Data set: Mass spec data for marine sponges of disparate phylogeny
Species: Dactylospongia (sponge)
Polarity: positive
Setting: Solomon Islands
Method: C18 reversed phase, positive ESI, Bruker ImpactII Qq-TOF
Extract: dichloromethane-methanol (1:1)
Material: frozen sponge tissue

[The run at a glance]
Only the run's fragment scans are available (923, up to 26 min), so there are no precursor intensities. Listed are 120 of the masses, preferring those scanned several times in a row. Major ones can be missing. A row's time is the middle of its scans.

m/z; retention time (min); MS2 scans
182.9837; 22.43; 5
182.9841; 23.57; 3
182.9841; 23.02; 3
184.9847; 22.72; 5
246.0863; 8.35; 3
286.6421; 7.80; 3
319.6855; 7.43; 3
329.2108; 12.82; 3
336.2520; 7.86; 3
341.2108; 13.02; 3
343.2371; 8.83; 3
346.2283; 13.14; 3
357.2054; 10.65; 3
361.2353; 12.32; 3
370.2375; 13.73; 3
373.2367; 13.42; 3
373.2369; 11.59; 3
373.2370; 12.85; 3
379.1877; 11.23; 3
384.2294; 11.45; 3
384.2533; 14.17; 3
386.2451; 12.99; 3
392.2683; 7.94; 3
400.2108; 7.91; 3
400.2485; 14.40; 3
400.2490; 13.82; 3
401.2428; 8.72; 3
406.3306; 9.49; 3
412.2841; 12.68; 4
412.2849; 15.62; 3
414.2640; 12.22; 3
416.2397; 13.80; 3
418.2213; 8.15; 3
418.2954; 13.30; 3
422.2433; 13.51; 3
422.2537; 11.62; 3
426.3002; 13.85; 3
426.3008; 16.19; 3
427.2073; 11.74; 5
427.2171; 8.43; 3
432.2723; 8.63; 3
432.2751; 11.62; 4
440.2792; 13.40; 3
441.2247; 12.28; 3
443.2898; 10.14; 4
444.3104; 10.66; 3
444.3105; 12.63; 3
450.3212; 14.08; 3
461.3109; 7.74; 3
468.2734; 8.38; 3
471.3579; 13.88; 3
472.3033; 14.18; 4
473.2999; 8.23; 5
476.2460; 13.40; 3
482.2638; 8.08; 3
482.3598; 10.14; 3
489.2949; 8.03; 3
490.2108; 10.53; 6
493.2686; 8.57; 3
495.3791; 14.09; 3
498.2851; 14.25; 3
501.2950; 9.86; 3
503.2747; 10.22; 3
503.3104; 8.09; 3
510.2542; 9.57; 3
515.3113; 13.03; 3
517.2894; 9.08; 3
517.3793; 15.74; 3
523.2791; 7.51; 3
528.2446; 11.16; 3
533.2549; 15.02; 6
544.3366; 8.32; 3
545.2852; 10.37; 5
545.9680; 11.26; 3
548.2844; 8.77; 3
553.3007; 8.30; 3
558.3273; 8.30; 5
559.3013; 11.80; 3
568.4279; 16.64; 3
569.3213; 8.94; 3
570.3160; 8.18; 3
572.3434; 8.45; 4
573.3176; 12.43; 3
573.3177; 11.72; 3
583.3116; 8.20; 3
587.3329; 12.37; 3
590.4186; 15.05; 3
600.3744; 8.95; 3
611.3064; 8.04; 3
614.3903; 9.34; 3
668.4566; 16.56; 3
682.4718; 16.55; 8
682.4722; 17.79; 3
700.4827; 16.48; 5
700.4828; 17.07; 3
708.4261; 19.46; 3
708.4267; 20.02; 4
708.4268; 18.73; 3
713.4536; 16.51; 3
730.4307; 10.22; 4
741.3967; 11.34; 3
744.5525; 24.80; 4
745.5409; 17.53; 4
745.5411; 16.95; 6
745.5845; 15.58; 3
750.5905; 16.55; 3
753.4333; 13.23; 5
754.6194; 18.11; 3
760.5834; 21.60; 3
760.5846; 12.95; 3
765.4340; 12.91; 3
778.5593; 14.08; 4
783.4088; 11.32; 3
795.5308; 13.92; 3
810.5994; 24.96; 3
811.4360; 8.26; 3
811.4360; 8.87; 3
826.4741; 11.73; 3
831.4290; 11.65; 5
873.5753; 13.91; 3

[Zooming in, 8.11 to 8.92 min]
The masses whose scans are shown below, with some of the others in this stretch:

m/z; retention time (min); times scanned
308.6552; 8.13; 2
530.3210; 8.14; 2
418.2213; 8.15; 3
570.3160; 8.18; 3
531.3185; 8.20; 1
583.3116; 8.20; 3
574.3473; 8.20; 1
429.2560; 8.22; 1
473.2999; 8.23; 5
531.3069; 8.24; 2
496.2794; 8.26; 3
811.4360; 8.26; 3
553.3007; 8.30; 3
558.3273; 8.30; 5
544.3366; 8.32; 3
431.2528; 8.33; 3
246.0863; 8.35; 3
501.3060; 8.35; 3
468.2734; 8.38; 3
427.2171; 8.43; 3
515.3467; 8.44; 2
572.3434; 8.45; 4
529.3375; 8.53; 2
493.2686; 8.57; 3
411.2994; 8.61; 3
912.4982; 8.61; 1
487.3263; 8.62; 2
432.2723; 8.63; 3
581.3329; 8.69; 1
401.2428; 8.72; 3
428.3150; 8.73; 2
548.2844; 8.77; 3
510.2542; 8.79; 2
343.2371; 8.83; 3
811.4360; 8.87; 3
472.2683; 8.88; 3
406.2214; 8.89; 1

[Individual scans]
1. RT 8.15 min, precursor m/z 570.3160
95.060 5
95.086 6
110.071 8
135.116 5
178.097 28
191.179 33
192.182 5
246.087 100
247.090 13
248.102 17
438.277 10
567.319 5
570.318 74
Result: Low-mass fragments fit 95.086 C7H11+.

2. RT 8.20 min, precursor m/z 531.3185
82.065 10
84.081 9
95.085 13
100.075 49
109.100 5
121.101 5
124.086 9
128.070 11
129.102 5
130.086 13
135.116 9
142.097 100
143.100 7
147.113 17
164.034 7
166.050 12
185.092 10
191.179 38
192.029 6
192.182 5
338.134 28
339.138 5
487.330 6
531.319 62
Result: Low-mass fragments fit 95.085 C7H11+, 84.081 C5H10N+, 82.065 C5H8N+.

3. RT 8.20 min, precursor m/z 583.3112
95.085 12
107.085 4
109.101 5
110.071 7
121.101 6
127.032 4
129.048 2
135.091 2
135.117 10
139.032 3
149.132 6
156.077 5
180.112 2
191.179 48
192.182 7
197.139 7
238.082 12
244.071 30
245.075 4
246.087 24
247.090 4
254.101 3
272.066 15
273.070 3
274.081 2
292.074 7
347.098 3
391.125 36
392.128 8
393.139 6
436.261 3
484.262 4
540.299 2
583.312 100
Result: Low-mass fragments fit 149.132 C11H17+, 109.101 C8H13+, 107.085 C8H11+, 95.085 C7H11+.

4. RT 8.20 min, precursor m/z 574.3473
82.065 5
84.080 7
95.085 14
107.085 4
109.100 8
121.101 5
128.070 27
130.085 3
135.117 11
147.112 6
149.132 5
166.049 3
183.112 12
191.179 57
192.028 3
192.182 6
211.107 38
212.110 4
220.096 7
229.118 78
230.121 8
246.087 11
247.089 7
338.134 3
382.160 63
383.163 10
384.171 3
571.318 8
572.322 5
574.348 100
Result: Low-mass fragments fit 149.132 C11H17+, 107.085 C8H11+, 95.085 C7H11+, 84.080 C5H10N+, 82.065 C5H8N+.

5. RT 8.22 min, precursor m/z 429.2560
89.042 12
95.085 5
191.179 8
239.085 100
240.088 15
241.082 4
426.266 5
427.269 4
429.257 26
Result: Formula candidates: C25H37N2O2S+ 0.12. Low-mass fragments fit 95.085 C7H11+.

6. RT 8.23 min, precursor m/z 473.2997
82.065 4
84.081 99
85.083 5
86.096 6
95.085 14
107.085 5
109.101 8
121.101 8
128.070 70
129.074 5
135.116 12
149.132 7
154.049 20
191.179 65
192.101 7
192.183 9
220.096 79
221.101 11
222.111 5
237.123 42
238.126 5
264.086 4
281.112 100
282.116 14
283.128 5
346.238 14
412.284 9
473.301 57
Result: C27H41N2O5+; most likely C27H40N2O5 as [M+H]+. No structure assigned.
Peak assignments: 82.065 C5H8N+; 84.081 C5H10N+; 86.096 C5H12N+; 95.085 C7H11+; 107.085 C8H11+; 109.101 C8H13+; 128.070 C6H10NO2+; 149.132 C11H17+; 154.049 C7H8NO3+; 192.101 C11H14NO2+; 220.096 C12H14NO3+; 222.111 C12H16NO3+; 237.123 C12H17N2O3+; 264.086 C13H14NO5+; 281.112 C13H17N2O5+ (C14H24 lost); 283.128 C13H19N2O5+ (C14H22 lost); 346.238 C21H32NO3+ (C6H9NO2 lost); 412.284 C26H38NO3+ (CH3NO2 lost); 473.301 C27H41N2O5+ precursor
Ranked candidates for C27H40N2O5 [M+H]+: CC1=CCCC2C1(C)CCC(C)C2(C)CC1=C(O)C(=O)C=C(NCCCCC(N)C(=O)O)C1=O (in silico) 0.24; none of these 0.76

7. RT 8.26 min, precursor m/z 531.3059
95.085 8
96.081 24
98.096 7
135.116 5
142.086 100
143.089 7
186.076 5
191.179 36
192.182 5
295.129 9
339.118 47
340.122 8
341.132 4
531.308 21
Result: Formula candidates: C29H43N2O7+ 0.78. If right, neutral C29H42N2O7, [M+H]+. If C29H43N2O7+: fragment formulas: 341.132 C15H21N2O7+, 339.118 C15H19N2O7+, 295.129 C14H19N2O5+, 186.076 C8H12NO4+, 142.086 C7H12NO2+, 98.096 C6H12N+, 96.081 C6H10N+, 95.085 C7H11+.

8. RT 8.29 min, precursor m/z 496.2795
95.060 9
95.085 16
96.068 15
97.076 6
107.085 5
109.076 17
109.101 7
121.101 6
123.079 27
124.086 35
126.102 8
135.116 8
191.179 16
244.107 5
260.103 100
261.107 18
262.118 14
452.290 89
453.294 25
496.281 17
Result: Mass differences fit CO2 to 452.290. Low-mass fragments fit 109.076 C6H9N2+, 97.076 C5H9N2+, 95.085 C7H11+, 95.060 C5H7N2+.

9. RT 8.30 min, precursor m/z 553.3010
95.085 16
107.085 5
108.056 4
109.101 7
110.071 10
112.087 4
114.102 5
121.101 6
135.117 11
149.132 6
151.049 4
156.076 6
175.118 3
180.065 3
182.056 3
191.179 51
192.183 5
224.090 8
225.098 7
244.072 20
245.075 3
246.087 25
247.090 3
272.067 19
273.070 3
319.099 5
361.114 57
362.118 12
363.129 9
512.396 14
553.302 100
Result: Low-mass fragments fit 149.132 C11H17+, 109.101 C8H13+, 107.085 C8H11+, 95.085 C7H11+.

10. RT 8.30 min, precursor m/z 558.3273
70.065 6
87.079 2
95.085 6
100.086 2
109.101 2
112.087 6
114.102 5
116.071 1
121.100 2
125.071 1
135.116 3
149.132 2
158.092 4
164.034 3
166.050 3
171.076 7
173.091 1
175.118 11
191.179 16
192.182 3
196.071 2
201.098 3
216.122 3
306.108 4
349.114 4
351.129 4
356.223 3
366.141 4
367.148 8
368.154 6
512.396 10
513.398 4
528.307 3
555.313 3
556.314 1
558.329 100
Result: Low-mass fragments fit 149.132 C11H17+, 116.071 C5H10NO2+, 109.101 C8H13+, 70.065 C4H8N+.

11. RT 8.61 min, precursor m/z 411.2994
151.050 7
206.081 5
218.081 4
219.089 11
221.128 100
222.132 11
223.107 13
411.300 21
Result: Ion formula probably C26H39N2O2+.
Peak assignments: 151.050 C7H7N2O2+; 221.128 C12H17N2O2+ (C14H22 lost); 411.300 C26H39N2O2+ precursor

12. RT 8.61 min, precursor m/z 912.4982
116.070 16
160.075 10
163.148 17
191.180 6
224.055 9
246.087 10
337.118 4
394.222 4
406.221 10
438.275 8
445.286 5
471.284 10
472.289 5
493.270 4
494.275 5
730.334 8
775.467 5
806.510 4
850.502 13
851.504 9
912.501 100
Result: Low-mass fragments fit 163.148 C12H19+, 116.070 C5H10NO2+.

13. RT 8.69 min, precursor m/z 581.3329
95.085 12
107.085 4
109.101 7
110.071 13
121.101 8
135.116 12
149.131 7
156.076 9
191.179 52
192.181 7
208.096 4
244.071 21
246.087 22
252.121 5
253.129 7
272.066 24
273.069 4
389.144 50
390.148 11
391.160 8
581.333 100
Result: Low-mass fragments fit 109.101 C8H13+, 95.085 C7H11+.

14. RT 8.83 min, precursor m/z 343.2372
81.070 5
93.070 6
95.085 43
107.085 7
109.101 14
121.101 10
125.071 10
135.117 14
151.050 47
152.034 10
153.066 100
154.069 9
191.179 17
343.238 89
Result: C21H31N2O2+; most likely C21H30N2O2 as [M+H]+. No structure assigned.
Peak assignments: 81.070 C6H9+; 93.070 C7H9+; 95.085 C7H11+; 107.085 C8H11+; 109.101 C8H13+; 125.071 C6H9N2O+; 151.050 C7H7N2O2+ (C14H24 lost); 153.066 C7H9N2O2+ (C14H22 lost); 343.238 C21H31N2O2+ precursor
Ranked candidates for C21H30N2O2 [M+H]+: C=C1CCCC2C1(C)CCC(C)C2(C)CC1=C(N)C(=O)C=C(N)C1=O 0.46; none of these 0.54

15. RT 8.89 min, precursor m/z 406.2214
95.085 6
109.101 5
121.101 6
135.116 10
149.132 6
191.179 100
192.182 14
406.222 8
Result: Ion formula probably C22H32NO6+.
Peak assignments: 95.085 C7H11+; 109.101 C8H13+; 149.132 C11H17+; 406.222 C22H32NO6+ precursor

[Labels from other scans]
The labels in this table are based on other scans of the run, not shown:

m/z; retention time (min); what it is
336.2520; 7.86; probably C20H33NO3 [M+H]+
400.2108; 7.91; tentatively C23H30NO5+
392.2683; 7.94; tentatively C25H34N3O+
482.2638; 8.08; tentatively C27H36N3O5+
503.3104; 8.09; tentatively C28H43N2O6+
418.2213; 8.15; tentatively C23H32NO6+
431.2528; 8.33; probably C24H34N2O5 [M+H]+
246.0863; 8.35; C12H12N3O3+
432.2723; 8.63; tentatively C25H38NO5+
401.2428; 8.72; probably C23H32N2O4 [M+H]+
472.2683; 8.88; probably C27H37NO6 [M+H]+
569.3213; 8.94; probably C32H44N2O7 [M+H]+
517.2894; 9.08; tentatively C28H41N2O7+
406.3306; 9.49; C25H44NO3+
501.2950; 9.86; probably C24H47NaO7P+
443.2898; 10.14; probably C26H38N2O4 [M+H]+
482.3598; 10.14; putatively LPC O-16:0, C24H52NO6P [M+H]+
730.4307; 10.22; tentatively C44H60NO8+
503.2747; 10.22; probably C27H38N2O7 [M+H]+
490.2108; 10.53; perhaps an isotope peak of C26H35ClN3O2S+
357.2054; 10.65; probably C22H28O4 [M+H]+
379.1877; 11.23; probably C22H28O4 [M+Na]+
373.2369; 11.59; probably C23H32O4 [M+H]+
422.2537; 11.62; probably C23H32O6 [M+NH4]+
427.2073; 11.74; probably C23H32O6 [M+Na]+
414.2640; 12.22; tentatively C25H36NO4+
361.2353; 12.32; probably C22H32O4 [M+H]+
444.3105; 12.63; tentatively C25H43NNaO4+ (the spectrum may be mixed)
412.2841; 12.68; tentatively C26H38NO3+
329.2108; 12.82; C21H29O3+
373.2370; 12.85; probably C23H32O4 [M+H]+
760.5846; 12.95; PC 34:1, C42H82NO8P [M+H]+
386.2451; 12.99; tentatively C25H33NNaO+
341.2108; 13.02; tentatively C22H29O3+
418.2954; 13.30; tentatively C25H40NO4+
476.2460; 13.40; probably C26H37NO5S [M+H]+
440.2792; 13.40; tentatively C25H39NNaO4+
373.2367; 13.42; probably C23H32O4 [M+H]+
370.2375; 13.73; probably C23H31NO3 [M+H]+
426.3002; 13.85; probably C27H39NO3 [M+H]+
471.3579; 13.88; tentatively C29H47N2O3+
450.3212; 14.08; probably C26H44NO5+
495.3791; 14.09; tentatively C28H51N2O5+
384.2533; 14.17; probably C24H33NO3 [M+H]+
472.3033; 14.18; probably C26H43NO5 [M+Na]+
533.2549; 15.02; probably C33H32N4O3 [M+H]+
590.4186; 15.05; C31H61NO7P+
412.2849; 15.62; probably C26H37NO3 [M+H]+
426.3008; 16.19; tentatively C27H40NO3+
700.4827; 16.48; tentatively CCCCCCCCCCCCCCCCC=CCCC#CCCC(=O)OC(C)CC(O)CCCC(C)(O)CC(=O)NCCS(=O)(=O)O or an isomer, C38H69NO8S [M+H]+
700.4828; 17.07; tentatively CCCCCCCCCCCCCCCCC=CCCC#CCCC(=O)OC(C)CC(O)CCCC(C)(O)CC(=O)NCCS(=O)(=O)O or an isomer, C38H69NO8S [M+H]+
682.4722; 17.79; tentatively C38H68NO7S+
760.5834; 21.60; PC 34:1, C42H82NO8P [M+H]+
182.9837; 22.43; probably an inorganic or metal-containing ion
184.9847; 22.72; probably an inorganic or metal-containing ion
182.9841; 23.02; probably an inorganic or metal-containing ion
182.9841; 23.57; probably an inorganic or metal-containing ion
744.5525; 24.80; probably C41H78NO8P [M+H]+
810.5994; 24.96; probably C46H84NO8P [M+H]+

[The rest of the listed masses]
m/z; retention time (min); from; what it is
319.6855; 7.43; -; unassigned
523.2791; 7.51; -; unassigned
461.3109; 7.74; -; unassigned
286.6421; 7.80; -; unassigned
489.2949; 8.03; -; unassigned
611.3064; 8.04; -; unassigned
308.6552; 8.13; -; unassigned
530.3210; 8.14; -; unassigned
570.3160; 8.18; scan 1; unassigned
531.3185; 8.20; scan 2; unassigned
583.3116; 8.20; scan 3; unassigned
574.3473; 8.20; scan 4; unassigned
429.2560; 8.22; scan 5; unassigned
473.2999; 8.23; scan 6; probably C27H40N2O5 [M+H]+
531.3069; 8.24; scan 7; unassigned
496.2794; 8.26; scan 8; unassigned
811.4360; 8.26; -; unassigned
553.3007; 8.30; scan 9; unassigned
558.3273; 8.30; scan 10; unassigned
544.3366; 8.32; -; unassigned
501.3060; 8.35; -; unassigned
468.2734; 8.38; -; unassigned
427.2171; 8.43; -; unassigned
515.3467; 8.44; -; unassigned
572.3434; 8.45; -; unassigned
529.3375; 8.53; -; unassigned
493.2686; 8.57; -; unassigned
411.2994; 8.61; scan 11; tentatively C26H39N2O2+
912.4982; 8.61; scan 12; unassigned
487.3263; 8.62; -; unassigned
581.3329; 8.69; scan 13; unassigned
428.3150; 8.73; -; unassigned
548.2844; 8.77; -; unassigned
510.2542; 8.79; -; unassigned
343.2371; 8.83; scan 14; probably C21H30N2O2 [M+H]+
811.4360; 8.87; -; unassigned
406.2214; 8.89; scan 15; tentatively C22H32NO6+
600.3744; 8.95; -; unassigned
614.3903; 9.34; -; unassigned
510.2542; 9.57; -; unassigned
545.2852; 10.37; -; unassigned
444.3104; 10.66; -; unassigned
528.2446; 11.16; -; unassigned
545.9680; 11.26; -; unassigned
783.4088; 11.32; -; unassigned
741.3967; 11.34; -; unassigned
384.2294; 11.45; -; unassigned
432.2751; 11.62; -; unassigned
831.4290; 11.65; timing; probably [2M+Na]+ of the molecule that gives 422.2537 (C23H32O6)
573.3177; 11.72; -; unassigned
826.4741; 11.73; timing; probably [2M+NH4]+ of the molecule that gives 427.2073 (C23H32O6)
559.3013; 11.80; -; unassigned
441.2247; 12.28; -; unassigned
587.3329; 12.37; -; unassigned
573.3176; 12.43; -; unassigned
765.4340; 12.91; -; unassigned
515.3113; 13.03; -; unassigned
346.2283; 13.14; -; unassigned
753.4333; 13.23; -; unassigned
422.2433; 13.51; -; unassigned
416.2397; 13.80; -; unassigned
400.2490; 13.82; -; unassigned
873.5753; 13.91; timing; probably [2M+Na]+ of the molecule that gives 426.3002 (C27H39NO3)
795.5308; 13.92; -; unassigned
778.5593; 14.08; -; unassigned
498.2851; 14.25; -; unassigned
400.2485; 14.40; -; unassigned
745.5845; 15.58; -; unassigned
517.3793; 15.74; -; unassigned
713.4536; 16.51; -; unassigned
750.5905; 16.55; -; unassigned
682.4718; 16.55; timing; probably [M+H-H2O]+ of the molecule that gives 700.4827 (C38H69NO8S)
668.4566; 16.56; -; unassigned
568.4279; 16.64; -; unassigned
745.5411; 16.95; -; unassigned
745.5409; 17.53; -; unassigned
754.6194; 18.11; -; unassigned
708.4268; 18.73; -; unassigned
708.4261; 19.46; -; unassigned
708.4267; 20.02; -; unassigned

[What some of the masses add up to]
- At 11.62 min, 2 masses probably come from one molecule, C23H32O6: 422.2537 [M+NH4]+ and 831.4290 [2M+Na]+.
- At 11.74 min, 2 masses probably come from one molecule, C23H32O6: 427.2073 [M+Na]+ and 826.4741 [2M+NH4]+.
- At 13.85 min, 2 masses probably come from one molecule, C27H39NO3: 426.3002 [M+H]+ and 873.5753 [2M+Na]+.
- At 16.48 min, 2 masses probably come from one molecule, tentatively CCCCCCCCCCCCCCCCC=CCCC#CCCC(=O)OC(C)CC(O)CCCC(C)(O)CC(=O)NCCS(=O)(=O)O or an isomer (C38H69NO8S): 700.4827 [M+H]+ and 682.4718 [M+H-H2O]+.